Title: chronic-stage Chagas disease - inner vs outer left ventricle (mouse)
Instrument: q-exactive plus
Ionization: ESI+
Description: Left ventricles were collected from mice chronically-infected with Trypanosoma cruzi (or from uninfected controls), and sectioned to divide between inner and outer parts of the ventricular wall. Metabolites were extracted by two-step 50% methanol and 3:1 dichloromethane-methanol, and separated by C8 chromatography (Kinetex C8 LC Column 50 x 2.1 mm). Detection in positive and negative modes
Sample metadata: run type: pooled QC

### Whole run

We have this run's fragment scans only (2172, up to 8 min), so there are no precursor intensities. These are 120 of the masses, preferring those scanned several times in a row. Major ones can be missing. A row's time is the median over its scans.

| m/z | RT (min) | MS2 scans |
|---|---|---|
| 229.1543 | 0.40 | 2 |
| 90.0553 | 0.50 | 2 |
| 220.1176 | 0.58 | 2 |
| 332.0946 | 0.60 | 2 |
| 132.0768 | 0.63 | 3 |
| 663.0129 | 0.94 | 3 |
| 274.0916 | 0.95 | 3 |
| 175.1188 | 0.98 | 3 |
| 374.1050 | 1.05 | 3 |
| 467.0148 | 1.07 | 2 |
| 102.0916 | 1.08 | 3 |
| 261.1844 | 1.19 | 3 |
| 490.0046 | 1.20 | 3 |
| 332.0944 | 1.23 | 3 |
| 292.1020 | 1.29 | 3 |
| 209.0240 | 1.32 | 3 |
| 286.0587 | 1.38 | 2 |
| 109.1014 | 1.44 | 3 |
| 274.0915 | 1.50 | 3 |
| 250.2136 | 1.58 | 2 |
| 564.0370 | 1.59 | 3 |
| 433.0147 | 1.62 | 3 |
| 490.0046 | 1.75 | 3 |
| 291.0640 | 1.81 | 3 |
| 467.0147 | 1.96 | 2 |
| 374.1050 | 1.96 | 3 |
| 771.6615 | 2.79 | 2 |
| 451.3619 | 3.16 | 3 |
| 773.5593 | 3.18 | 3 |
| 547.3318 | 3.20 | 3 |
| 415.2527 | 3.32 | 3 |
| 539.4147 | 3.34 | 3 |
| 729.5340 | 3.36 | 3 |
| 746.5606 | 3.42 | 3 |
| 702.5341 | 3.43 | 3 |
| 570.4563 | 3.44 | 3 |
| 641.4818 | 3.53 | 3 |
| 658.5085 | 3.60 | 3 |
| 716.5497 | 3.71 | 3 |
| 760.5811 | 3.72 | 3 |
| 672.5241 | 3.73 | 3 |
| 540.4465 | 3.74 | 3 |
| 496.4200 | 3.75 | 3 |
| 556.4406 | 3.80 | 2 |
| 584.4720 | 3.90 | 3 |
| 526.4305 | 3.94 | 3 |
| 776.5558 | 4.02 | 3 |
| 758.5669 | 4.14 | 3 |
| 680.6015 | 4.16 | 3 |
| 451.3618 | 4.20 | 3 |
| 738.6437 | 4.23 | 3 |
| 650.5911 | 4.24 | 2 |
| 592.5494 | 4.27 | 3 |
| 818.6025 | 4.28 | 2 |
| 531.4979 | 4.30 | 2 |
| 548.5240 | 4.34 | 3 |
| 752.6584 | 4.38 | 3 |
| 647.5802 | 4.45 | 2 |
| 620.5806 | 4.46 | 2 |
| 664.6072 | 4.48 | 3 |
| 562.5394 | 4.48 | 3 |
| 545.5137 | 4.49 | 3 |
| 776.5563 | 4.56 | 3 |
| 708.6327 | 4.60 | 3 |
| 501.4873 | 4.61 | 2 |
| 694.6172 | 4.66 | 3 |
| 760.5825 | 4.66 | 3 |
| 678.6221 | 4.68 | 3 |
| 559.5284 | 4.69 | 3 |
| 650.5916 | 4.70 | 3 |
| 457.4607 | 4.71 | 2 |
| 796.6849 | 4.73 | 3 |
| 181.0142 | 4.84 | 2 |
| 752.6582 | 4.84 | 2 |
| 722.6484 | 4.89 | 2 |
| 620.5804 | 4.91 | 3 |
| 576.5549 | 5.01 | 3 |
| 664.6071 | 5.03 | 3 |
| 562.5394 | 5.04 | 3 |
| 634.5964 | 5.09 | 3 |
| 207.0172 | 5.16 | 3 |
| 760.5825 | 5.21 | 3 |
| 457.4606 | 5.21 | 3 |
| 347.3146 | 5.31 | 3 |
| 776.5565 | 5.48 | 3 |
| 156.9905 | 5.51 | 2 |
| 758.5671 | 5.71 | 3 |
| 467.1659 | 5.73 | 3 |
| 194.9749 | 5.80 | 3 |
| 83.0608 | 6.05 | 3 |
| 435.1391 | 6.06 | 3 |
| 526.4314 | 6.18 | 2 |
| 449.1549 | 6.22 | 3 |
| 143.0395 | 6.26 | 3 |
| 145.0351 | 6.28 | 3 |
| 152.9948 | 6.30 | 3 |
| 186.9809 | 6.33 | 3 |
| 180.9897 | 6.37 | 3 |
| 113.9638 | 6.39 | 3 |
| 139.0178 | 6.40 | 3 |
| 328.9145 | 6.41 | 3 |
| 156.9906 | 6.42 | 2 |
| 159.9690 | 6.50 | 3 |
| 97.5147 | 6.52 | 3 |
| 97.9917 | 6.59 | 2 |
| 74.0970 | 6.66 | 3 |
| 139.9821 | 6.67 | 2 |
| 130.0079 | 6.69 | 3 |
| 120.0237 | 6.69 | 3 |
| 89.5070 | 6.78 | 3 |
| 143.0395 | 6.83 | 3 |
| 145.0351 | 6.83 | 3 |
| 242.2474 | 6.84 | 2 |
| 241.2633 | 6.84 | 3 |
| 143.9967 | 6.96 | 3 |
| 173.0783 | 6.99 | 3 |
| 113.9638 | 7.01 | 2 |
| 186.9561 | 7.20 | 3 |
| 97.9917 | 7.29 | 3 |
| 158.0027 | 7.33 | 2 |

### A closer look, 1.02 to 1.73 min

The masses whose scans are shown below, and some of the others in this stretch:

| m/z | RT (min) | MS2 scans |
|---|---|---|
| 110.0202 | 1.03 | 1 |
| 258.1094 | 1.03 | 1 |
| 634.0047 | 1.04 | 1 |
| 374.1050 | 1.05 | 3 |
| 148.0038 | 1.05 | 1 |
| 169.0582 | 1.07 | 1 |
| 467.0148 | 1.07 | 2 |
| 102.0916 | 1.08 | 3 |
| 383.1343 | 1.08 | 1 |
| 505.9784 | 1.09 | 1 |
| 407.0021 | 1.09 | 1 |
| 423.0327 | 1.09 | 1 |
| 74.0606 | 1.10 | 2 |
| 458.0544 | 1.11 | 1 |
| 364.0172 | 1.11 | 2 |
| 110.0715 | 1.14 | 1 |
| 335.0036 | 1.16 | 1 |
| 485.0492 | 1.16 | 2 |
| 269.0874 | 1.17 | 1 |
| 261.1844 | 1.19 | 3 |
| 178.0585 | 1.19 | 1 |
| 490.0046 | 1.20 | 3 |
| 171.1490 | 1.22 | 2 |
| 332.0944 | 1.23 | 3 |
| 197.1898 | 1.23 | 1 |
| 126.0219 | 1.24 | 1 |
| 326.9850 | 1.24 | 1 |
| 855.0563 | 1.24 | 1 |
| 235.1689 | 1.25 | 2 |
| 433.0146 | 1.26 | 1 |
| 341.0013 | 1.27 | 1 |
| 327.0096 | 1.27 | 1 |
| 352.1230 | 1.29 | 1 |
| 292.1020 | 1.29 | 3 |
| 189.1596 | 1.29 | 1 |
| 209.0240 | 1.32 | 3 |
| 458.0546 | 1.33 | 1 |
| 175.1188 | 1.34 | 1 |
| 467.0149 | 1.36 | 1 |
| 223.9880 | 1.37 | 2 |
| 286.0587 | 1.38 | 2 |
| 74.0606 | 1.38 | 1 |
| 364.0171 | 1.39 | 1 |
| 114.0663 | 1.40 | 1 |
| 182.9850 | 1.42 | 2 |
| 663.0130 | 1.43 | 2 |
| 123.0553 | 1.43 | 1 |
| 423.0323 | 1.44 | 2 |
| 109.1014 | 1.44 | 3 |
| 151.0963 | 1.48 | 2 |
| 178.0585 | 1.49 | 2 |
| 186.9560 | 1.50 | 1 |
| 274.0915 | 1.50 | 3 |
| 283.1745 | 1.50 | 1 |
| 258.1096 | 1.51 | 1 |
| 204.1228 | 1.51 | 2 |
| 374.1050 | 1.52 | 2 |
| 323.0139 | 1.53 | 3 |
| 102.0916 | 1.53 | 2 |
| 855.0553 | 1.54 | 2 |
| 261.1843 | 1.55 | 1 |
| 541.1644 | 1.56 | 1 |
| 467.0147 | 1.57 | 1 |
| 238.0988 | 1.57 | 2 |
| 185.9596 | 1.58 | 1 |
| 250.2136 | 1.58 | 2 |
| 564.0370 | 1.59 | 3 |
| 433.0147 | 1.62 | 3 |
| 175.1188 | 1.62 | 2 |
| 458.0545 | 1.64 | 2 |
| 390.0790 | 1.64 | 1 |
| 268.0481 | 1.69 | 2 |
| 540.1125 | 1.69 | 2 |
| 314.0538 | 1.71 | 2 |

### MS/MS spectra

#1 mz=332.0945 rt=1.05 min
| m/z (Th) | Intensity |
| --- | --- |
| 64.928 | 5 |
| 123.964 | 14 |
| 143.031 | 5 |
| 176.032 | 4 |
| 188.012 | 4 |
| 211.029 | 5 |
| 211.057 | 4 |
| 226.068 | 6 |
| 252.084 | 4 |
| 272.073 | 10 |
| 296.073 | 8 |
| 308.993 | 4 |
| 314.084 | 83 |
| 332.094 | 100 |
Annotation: Tentatively CC(=O)NC1CC(O)(C(=O)O)OC(C(O)C(O)CO)C1O or a related isomer (C11H19NO9, [M+Na]+). (p = 0.51). Likely class: Organooxygen compounds.
Assigned peaks: 143.031: C4H8NaO4+; 211.057: C8H12NaO5+; 226.068: C8H13NNaO5+; 252.084: C10H15NNaO5+; 272.073: C9H15NNaO7+; 314.084: C11H17NNaO8+; 332.094: C11H19NNaO9+ (precursor)

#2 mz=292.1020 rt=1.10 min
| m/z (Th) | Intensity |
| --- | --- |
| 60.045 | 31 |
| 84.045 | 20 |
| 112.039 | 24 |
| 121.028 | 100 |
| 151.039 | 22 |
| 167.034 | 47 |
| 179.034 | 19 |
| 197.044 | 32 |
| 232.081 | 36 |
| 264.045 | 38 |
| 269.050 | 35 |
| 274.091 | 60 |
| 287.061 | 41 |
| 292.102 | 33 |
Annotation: Composition C11H18NO8+; not identified further. (p = 1.00). Likely class: Organooxygen compounds.
Assigned peaks: 60.045: C2H6NO+; 84.045: C4H6NO+; 112.039: C5H6NO2+; 121.028: C7H5O2+; 151.039: C8H7O3+; 167.034: C8H7O4+; 179.034: C9H7O4+; 197.044: C9H9O5+; 232.081: C9H14NO6+; 274.091: C11H16NO7+; 292.102: C11H18NO8+ (precursor)

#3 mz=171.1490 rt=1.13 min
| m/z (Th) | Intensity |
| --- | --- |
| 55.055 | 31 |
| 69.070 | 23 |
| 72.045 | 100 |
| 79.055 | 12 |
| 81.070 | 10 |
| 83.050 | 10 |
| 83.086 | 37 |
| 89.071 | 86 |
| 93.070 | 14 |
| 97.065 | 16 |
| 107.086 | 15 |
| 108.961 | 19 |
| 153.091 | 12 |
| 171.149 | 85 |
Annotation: Tentatively 3-Cyclohexyl-1,1-dimethylurea, CN(C)C(=O)NC1CCCCC1 (C9H18N2O, [M+H]+). (p = 0.55).
Candidates for C9H18N2O [M+H]+, with the chance of each: 3-Cyclohexyl-1,1-dimethylurea, CN(C)C(=O)NC1CCCCC1 (0.55); other (0.45)
Assigned peaks: 55.055: C4H7+; 69.070: C5H9+; 72.045: C3H6NO+; 79.055: C6H7+; 81.070: C6H9+; 83.050: C5H7O+; 83.086: C6H11+; 89.071: C3H9N2O+; 93.070: C7H9+; 97.065: C6H9O+; 107.086: C8H11+; 171.149: C9H19N2O+ (precursor)

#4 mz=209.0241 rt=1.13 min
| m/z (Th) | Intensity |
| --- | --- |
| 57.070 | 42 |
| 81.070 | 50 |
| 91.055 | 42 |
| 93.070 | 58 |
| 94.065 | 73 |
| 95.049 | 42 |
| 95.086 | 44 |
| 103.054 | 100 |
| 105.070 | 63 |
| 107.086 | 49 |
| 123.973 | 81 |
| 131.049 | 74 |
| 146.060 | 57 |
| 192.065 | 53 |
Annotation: Composition C8H10NaO3S+; not identified further. Another ion of the same compound would help confirm this.

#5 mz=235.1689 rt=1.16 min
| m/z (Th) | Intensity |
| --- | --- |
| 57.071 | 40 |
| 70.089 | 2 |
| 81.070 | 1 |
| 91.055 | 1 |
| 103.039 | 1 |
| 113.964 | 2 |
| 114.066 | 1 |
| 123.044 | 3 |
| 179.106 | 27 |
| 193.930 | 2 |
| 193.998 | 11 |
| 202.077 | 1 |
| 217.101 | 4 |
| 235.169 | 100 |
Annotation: Tentatively 3,5-Ditert-butyl-4-hydroxybenzaldehyde, CC(C)(C)c1cc(C=O)cc(C(C)(C)C)c1O or a related isomer (C15H22O2, [M+H]+). (p = 0.56).
Candidates for C15H22O2 [M+H]+, with the chance of each: 3,5-Ditert-butyl-4-hydroxybenzaldehyde, CC(C)(C)c1cc(C=O)cc(C(C)(C)C)c1O (0.46); 3,5-Di-tert-butylsalicylaldehyde, CC(C)(C)c1cc(C=O)c(O)c(C(C)(C)C)c1 (0.06); other (0.48)
Assigned peaks: 57.071: C4H9+; 123.044: C7H7O2+; 179.106: C11H15O2+; 235.169: C15H23O2+ (precursor)

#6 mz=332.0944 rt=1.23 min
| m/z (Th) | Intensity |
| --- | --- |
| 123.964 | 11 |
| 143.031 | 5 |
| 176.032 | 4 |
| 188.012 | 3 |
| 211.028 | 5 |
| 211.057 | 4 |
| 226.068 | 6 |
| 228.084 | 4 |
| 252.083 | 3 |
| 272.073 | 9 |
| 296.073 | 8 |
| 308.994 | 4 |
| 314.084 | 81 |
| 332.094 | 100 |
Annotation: Tentatively CC(=O)NC1CC(O)(C(=O)O)OC(C(O)C(O)CO)C1O or a related isomer (C11H19NO9, [M+Na]+). (p = 0.52). Likely class: Organooxygen compounds.
Assigned peaks: 143.031: C4H8NaO4+; 211.057: C8H12NaO5+; 226.068: C8H13NNaO5+; 228.084: C8H15NNaO5+; 252.083: C10H15NNaO5+; 272.073: C9H15NNaO7+; 314.084: C11H17NNaO8+; 332.094: C11H19NNaO9+ (precursor)

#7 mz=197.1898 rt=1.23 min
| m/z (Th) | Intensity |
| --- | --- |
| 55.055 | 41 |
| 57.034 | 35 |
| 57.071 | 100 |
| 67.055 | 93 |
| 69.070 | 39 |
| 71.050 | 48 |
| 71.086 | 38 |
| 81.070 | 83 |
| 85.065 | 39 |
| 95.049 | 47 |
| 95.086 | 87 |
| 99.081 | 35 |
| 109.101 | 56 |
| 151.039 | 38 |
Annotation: Composition C13H25O+; not identified further. (p = 0.99).
Assigned peaks: 55.055: C4H7+; 57.034: C3H5O+; 57.071: C4H9+; 67.055: C5H7+; 69.070: C5H9+; 71.050: C4H7O+; 71.086: C5H11+; 81.070: C6H9+; 85.065: C5H9O+; 95.086: C7H11+; 99.081: C6H11O+; 109.101: C8H13+

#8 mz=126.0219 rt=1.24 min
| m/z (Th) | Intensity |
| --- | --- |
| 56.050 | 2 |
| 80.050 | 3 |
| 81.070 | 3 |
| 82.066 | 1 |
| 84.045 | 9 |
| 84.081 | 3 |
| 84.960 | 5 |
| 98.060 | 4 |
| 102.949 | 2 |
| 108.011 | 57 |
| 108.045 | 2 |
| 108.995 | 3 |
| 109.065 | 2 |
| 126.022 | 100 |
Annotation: [M+H]+ of C2H7NO3S: Taurine, NCCS(=O)(=O)O. (p = 0.97). Likely class: Organic sulfonic acids and derivatives.
Candidates for C2H7NO3S [M+H]+, with the chance of each: Taurine, NCCS(=O)(=O)O (0.97); other (0.03)
Assigned peaks: 108.011: C2H6NO2S+; 108.995: C2H5O3S+; 126.022: C2H8NO3S+ (precursor)

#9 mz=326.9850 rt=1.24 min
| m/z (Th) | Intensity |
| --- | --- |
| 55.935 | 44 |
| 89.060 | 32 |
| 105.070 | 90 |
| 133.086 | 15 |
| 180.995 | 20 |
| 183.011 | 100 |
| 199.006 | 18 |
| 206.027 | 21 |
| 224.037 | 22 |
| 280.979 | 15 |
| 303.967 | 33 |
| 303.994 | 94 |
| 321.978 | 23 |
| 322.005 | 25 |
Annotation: Likely iron adduct ion: FeC11H13NO5S+. (p = 0.70)

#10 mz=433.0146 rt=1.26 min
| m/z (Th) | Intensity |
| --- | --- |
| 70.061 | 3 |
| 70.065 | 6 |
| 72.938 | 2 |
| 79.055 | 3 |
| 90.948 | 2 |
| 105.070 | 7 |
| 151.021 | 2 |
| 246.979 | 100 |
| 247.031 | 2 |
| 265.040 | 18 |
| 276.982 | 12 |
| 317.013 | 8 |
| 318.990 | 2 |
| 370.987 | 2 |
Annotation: Small ions: 105.070 C8H9+, 70.065 C4H8N+.

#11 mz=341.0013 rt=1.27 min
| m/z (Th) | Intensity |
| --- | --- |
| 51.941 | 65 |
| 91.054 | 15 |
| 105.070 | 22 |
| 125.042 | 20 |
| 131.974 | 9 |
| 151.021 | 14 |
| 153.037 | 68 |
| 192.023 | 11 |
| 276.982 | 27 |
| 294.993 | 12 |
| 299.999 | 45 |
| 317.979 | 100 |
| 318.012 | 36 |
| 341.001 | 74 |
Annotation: Small ions: 105.070 C8H9+, 91.054 C7H7+.

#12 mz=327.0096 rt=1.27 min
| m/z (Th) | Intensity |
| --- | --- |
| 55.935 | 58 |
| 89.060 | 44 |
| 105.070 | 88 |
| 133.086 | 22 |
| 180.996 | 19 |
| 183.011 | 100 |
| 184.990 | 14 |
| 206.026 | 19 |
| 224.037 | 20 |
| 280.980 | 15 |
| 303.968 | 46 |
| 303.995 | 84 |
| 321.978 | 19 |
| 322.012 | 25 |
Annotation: Likely iron adduct ion: FeC11H15N2O4S+. (p = 0.76)

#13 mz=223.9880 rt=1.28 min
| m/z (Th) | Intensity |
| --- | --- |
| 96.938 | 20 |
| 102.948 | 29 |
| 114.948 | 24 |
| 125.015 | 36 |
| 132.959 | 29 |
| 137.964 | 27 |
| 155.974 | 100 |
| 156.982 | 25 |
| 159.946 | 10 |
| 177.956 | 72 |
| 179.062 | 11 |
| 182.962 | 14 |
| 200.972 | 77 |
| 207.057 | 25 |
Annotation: Likely inorganic or metal-containing ion. (p = 0.80)

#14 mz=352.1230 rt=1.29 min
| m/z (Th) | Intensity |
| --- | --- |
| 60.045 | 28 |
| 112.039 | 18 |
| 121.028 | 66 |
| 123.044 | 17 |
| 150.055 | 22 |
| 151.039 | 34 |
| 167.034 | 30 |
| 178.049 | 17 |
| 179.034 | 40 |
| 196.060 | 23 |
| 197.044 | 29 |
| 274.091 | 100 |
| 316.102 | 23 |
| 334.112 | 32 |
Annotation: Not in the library, but it fragments like Aceneuramic acid (CC(=O)NC(C(O)CC(=O)C(=O)O)C(O)C(O)C(O)CO) offset by +42.0106 = +C2H2O. So [M+H]+ of C13H21NO10. Suggests an acetyl group added. Treat the relationship as a lead only.
Assigned peaks: 60.045: C2H6NO+; 112.039: C5H6NO2+; 121.028: C7H5O2+; 123.044: C7H7O2+; 150.055: C8H8NO2+; 151.039: C8H7O3+; 167.034: C8H7O4+; 178.049: C9H8NO3+; 179.034: C9H7O4+; 274.091: C11H16NO7+; 316.102: C13H18NO8+; 334.112: C13H20NO9+

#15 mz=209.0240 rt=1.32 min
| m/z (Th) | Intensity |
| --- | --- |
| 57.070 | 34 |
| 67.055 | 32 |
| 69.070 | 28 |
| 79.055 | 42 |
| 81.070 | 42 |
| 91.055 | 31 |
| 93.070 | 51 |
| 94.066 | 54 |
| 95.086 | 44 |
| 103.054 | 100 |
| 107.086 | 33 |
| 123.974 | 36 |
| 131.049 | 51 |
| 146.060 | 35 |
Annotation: C8H10NaO3S+; most likely C8H10O3S as [M+Na]+. No structure assigned. (p = 0.90). Likely class: Benzene and substituted derivatives. Another ion of the same compound would help confirm this.
Assigned peaks: 57.070: C4H9+; 67.055: C5H7+; 69.070: C5H9+; 79.055: C6H7+; 81.070: C6H9+; 91.055: C7H7+; 93.070: C7H9+; 103.054: C8H7+

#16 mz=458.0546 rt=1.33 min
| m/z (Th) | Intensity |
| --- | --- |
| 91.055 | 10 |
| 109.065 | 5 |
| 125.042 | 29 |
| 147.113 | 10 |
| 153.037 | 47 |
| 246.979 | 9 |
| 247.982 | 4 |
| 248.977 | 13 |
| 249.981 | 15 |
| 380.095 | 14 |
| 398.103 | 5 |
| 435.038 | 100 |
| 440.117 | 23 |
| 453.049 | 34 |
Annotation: Small ions: 147.113 C6H15N2O2+, 109.065 C7H9O+, 91.055 C7H7+.

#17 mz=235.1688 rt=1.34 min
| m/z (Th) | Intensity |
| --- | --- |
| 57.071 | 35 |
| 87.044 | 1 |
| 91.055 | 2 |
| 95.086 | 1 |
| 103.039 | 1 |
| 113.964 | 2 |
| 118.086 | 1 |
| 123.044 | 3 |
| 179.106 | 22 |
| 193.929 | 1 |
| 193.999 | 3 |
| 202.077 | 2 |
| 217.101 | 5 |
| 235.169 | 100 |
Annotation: Tentatively 3,5-Ditert-butyl-4-hydroxybenzaldehyde, CC(C)(C)c1cc(C=O)cc(C(C)(C)C)c1O or a related isomer (C15H22O2, [M+H]+). (p = 0.57).
Candidates for C15H22O2 [M+H]+, with the chance of each: 3,5-Ditert-butyl-4-hydroxybenzaldehyde, CC(C)(C)c1cc(C=O)cc(C(C)(C)C)c1O (0.47); 3,5-Di-tert-butylsalicylaldehyde, CC(C)(C)c1cc(C=O)c(O)c(C(C)(C)C)c1 (0.06); other (0.47)
Assigned peaks: 57.071: C4H9+; 91.055: C7H7+; 123.044: C7H7O2+; 179.106: C11H15O2+; 235.169: C15H23O2+ (precursor)

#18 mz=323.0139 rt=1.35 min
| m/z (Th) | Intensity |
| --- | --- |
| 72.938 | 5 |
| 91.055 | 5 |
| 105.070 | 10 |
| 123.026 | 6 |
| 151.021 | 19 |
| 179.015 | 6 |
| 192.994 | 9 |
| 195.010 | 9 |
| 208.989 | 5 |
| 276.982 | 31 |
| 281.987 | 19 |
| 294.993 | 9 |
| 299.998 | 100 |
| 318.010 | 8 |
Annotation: Likely iron adduct ion: FeC12H15N2O3S+. (p = 0.56)

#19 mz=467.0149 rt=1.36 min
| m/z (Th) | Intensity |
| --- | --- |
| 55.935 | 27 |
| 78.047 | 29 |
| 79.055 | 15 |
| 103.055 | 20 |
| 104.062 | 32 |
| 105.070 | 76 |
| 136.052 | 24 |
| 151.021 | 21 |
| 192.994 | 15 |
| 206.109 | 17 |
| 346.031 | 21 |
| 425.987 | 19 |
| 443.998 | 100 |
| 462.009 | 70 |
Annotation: Likely iron adduct ion: FeC17H17NO11+. (p = 0.57)

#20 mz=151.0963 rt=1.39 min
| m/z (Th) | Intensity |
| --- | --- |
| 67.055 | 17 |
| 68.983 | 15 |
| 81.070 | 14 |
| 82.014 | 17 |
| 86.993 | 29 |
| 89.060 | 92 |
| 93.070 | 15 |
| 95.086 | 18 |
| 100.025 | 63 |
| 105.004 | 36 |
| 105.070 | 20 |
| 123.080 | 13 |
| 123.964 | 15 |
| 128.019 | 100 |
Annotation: Composition C6H15O4+; not identified further. Much of the strong signal is not assigned to this ion.

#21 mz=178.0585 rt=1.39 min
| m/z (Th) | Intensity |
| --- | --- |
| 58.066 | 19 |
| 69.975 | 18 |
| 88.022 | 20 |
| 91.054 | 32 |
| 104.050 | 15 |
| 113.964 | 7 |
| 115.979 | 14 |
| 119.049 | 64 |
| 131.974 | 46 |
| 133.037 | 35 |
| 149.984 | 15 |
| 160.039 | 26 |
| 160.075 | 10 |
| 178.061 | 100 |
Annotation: Precursor loses CH3NO to 133.037. Small ions: 58.066 C3H8N+.

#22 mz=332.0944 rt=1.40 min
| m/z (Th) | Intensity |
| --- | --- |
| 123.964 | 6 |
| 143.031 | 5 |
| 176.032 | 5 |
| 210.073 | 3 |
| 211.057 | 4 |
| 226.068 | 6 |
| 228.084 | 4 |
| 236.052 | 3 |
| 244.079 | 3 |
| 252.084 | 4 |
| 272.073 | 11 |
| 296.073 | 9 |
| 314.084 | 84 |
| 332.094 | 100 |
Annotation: Tentatively CC(=O)NC1CC(O)(C(=O)O)OC(C(O)C(O)CO)C1O or a related isomer (C11H19NO9, [M+Na]+). (p = 0.52). Likely class: Organooxygen compounds.
Assigned peaks: 143.031: C4H8NaO4+; 211.057: C8H12NaO5+; 226.068: C8H13NNaO5+; 228.084: C8H15NNaO5+; 252.084: C10H15NNaO5+; 272.073: C9H15NNaO7+; 314.084: C11H17NNaO8+; 332.094: C11H19NNaO9+ (precursor)

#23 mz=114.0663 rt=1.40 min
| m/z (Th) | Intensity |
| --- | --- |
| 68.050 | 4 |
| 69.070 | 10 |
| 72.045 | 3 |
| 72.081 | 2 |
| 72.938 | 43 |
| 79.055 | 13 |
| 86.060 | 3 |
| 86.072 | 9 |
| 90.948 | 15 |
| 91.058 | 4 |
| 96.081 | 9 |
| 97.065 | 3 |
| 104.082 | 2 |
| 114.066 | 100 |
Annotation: Composition C4H8N3O+; not identified further.

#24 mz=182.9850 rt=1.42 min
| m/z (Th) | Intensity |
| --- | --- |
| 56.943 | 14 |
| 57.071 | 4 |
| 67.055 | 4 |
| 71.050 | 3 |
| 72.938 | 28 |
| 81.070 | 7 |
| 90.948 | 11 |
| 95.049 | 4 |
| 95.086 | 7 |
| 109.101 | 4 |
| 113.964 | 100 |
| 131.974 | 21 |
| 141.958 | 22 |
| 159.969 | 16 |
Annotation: Likely inorganic or metal-containing ion. (p = 0.80)

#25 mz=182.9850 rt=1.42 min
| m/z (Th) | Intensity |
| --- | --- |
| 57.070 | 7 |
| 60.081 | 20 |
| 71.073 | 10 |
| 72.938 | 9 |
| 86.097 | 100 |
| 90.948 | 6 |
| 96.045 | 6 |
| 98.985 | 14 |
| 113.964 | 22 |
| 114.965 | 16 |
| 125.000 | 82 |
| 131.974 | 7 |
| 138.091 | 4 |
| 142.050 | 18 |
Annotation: Likely inorganic or metal-containing ion. A better scan would help confirm this. (p = 0.78)

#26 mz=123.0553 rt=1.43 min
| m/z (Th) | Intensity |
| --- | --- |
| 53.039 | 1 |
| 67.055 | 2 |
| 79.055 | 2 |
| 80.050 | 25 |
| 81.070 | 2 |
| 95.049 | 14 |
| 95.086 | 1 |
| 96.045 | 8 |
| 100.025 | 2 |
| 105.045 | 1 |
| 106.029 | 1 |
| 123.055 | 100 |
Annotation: Tentatively Nicotinamide, NC(=O)c1cccnc1 or a related isomer (C6H6N2O, [M+H]+). (p = 0.68). Likely class: Pyridines and derivatives.
Candidates for C6H6N2O [M+H]+, with the chance of each: Nicotinamide, NC(=O)c1cccnc1 (0.42); other (0.58)
Assigned peaks: 53.039: C4H5+; 67.055: C5H7+; 80.050: C5H6N+; 96.045: C5H6NO+; 106.029: C6H4NO+; 123.055: C6H7N2O+ (precursor)

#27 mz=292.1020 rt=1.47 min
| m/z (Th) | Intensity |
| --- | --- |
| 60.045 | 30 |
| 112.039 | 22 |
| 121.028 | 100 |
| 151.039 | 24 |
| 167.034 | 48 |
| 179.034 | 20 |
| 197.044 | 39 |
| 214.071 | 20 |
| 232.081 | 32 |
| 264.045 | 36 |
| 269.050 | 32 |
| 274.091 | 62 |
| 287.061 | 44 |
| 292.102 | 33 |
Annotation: Composition C11H18NO8+; not identified further. (p = 1.00). Likely class: Organooxygen compounds.
Assigned peaks: 60.045: C2H6NO+; 112.039: C5H6NO2+; 121.028: C7H5O2+; 151.039: C8H7O3+; 167.034: C8H7O4+; 179.034: C9H7O4+; 197.044: C9H9O5+; 214.071: C9H12NO5+; 232.081: C9H14NO6+; 274.091: C11H16NO7+; 292.102: C11H18NO8+ (precursor)

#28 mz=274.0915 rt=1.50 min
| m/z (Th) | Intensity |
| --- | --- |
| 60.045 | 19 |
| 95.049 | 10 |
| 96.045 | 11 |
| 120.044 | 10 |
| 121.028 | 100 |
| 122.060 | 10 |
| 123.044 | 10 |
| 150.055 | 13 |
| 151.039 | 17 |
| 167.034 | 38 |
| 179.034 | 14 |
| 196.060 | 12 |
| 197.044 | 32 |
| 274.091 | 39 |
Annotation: Composition C11H16NO7+; not identified further. (p = 1.00). Likely class: Organooxygen compounds.
Assigned peaks: 60.045: C2H6NO+; 95.049: C6H7O+; 96.045: C5H6NO+; 120.044: C7H6NO+; 121.028: C7H5O2+; 122.060: C7H8NO+; 123.044: C7H7O2+; 150.055: C8H8NO2+; 151.039: C8H7O3+; 167.034: C8H7O4+; 179.034: C9H7O4+; 196.060: C9H10NO4+; 197.044: C9H9O5+; 274.091: C11H16NO7+ (precursor)

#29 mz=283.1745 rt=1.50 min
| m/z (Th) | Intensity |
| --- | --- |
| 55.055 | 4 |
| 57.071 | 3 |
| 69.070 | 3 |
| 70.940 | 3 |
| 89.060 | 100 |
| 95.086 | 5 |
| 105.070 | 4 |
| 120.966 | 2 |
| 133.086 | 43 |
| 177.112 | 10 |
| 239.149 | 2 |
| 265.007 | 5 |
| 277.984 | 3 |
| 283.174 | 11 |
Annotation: Neutral formula C12H26O7 ([M+H]+); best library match Hexaethylene glycol, SMILES OCCOCCOCCOCCOCCOCCO.
Assigned peaks: 89.060: C4H9O2+; 177.112: C8H17O4+; 239.149: C10H23O6+; 283.174: C12H27O7+ (precursor)

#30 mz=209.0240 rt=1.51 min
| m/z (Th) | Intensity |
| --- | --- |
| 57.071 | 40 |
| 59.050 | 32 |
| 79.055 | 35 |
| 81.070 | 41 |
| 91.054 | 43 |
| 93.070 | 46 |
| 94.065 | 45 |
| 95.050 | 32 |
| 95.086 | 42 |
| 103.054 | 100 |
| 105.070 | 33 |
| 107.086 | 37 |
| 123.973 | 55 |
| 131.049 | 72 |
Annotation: C8H10NaO3S+; most likely C8H10O3S as [M+Na]+. No structure assigned. (p = 0.93). Likely class: Benzene and substituted derivatives. Another ion of the same compound would help confirm this.
Assigned peaks: 57.071: C4H9+; 59.050: C3H7O+; 79.055: C6H7+; 81.070: C6H9+; 91.054: C7H7+; 93.070: C7H9+; 95.050: C6H7O+; 103.054: C8H7+; 105.070: C8H9+

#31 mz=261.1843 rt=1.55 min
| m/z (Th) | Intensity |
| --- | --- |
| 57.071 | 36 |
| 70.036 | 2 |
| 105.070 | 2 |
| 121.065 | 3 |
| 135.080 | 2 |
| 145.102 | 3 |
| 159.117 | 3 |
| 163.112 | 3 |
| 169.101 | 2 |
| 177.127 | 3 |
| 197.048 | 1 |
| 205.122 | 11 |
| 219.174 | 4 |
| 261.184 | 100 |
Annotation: C17H25O2+; most likely C17H24O2 as [M+H]+. No structure assigned. (p = 0.95).
Assigned peaks: 57.071: C4H9+; 105.070: C8H9+; 121.065: C8H9O+; 135.080: C9H11O+; 145.102: C11H13+; 159.117: C12H15+; 163.112: C11H15O+; 177.127: C12H17O+; 205.122: C13H17O2+; 219.174: C15H23O+; 261.184: C17H25O2+ (precursor)

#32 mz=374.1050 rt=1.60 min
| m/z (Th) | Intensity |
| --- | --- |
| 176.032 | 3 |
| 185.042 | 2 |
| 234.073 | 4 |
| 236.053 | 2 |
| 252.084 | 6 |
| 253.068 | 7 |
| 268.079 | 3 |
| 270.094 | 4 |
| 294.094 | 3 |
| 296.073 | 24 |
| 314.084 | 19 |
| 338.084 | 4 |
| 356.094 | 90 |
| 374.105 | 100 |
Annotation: Level 3: related to the [M+Na]+ ion of N-acetylneuraminate, CC(O)=NC1C(O)CC(O)(C(=O)O)OC1C(O)C(O)CO, with +C2H2O (+42.0106 Da). Formula C13H21NO10, [M+Na]+. Reads as an acetyl group added. The scaffold is a hypothesis.
Assigned peaks: 176.032: C7H7NNaO3+; 185.042: C6H10NaO5+; 236.053: C9H11NNaO5+; 252.084: C10H15NNaO5+; 253.068: C10H14NaO6+; 268.079: C10H15NNaO6+; 270.094: C10H17NNaO6+; 294.094: C12H17NNaO6+; 296.073: C11H15NNaO7+; 314.084: C11H17NNaO8+; 356.094: C13H19NNaO9+; 374.105: C13H21NNaO10+ (precursor)

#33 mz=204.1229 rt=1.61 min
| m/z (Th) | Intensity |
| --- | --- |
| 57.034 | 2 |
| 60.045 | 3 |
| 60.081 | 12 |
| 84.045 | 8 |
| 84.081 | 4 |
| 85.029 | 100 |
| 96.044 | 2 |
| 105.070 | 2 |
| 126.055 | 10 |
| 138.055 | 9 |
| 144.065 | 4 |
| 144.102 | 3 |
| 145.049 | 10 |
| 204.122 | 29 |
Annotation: C9H17NO4, seen as [M+H]+. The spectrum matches Acetylcarnitine, CC(=O)OC(CC(=O)[O-])C[N+](C)(C)C (MSI level 2).
Assigned peaks: 57.034: C3H5O+; 60.081: C3H10N+ protonated trimethylamine; 84.081: C5H10N+; 85.029: C4H5O2+ acylcarnitine marker; 144.102: C7H14NO2+; 145.049: C6H9O4+; 204.122: C9H18NO4+ (precursor)

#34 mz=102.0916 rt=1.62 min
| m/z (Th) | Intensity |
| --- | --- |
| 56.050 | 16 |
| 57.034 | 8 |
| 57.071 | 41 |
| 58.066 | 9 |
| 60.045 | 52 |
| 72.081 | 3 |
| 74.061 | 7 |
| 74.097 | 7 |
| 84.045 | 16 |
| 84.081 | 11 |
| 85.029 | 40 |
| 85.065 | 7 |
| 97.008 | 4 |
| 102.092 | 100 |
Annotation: Composition C5H12NO+; not identified further. Possibly formed in the source. (p = 1.00).
Assigned peaks: 56.050: C3H6N+; 57.034: C3H5O+; 57.071: C4H9+; 58.066: C3H8N+; 60.045: C2H6NO+; 72.081: C4H10N+; 74.061: C3H8NO+; 74.097: C4H12N+; 84.081: C5H10N+; 85.065: C5H9O+; 102.092: C5H12NO+ (precursor)

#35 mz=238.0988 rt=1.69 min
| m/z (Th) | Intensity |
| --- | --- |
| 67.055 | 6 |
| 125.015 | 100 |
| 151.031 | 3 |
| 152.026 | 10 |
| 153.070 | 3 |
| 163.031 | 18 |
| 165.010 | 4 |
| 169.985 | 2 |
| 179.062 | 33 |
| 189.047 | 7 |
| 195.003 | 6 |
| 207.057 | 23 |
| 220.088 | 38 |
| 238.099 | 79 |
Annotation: [M+H]+ of Ketamine (C13H16ClNO); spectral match. c1(Cl)ccccc1C1(NC)CCCCC1=O.
Assigned peaks: 67.055: C5H7+; 125.015: C7H6Cl+ chlorobenzyl; 151.031: C9H8Cl+; 152.026: C8H7ClN+; 163.031: C10H8Cl+; 165.010: C9H6ClO+; 179.062: C11H12Cl+; 189.047: C12H10Cl+; 207.057: C12H12ClO+; 220.088: C13H15ClN+; 238.099: C13H17ClNO+ (precursor)

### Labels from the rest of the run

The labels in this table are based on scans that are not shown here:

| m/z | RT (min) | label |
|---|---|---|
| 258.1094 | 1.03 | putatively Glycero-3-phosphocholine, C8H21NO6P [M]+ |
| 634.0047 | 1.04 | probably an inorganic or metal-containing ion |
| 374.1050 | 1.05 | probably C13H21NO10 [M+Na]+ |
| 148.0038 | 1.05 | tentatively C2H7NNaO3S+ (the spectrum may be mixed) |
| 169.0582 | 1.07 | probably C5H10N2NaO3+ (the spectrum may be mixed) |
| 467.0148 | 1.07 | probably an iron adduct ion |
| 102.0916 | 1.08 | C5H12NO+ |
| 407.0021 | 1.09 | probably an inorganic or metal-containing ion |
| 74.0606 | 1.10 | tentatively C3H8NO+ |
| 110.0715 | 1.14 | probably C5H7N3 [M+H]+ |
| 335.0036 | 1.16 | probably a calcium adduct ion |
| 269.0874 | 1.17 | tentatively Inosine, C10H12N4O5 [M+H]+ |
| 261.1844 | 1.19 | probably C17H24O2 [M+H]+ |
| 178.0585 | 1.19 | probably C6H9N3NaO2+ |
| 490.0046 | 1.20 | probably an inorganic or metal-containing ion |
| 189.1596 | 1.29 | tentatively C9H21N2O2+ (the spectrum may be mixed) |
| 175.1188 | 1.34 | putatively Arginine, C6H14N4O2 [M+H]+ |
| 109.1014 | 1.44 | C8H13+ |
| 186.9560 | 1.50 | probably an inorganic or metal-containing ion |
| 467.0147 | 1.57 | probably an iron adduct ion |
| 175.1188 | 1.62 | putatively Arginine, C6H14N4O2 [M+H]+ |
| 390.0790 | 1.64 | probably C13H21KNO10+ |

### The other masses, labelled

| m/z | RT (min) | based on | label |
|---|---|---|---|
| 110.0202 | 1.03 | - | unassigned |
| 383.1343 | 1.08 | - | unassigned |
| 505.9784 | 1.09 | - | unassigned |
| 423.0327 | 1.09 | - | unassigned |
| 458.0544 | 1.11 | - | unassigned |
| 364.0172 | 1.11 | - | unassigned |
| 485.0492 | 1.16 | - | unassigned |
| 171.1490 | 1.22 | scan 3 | tentatively 3-Cyclohexyl-1,1-dimethylurea, C9H18N2O [M+H]+ |
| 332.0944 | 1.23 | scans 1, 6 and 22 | tentatively CC(=O)NC1CC(O)(C(=O)O)OC(C(O)C(O)CO)C1O or an isomer, C11H19NO9 [M+Na]+ |
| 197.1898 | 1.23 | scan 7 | C13H25O+ |
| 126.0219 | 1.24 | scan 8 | Taurine, C2H7NO3S [M+H]+ |
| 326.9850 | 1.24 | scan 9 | probably an iron adduct ion |
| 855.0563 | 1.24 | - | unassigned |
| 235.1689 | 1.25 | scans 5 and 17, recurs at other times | tentatively 3,5-Ditert-butyl-4-hydroxybenzaldehyde or an isomer, C15H22O2 [M+H]+, usually a lab contaminant (perhaps background, or a peak's tail) |
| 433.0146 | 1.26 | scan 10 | unassigned |
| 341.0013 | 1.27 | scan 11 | unassigned |
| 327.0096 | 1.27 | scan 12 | probably an iron adduct ion |
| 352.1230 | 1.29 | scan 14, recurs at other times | probably C13H21NO10 [M+H]+ (perhaps background, or a peak's tail) |
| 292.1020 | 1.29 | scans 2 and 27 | C11H18NO8+ |
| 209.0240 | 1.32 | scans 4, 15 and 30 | probably C8H10O3S [M+Na]+ |
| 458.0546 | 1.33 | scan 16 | unassigned |
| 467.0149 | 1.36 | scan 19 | probably an iron adduct ion |
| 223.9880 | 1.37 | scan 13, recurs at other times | probably an inorganic or metal-containing ion (perhaps background, or a peak's tail) |
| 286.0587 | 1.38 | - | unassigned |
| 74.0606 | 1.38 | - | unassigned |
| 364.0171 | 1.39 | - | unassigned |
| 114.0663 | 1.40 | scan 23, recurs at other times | probably C4H8N3O+ (perhaps background, or a peak's tail) |
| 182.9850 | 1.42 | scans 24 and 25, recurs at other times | probably an inorganic or metal-containing ion (perhaps background, or a peak's tail) |
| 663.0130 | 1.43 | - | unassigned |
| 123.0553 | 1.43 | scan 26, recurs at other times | tentatively Nicotinamide or an isomer, C6H6N2O [M+H]+ (perhaps background, or a peak's tail) |
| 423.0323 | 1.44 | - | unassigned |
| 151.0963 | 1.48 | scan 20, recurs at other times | probably C6H15O4+ (the spectrum may be mixed) (perhaps background, or a peak's tail) |
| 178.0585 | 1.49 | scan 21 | unassigned |
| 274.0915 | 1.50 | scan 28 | C11H16NO7+ |
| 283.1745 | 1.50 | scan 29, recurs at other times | putatively Hexaethylene glycol, C12H26O7 [M+H]+, usually a lab contaminant (perhaps background, or a peak's tail) |
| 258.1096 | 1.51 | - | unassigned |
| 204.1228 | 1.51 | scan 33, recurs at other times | putatively Acetylcarnitine, C9H17NO4 [M+H]+ (perhaps background, or a peak's tail) |
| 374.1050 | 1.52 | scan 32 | probably C13H21NO10 [M+Na]+ |
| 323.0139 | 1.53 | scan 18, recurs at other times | probably an iron adduct ion (perhaps background, or a peak's tail) |
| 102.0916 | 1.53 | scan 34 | C5H12NO+ |
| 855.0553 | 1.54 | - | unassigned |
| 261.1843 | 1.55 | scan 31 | probably C17H24O2 [M+H]+ |
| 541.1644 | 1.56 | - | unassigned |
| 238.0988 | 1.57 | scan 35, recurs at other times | putatively Ketamine, C13H16ClNO [M+H]+ (perhaps background, or a peak's tail) |
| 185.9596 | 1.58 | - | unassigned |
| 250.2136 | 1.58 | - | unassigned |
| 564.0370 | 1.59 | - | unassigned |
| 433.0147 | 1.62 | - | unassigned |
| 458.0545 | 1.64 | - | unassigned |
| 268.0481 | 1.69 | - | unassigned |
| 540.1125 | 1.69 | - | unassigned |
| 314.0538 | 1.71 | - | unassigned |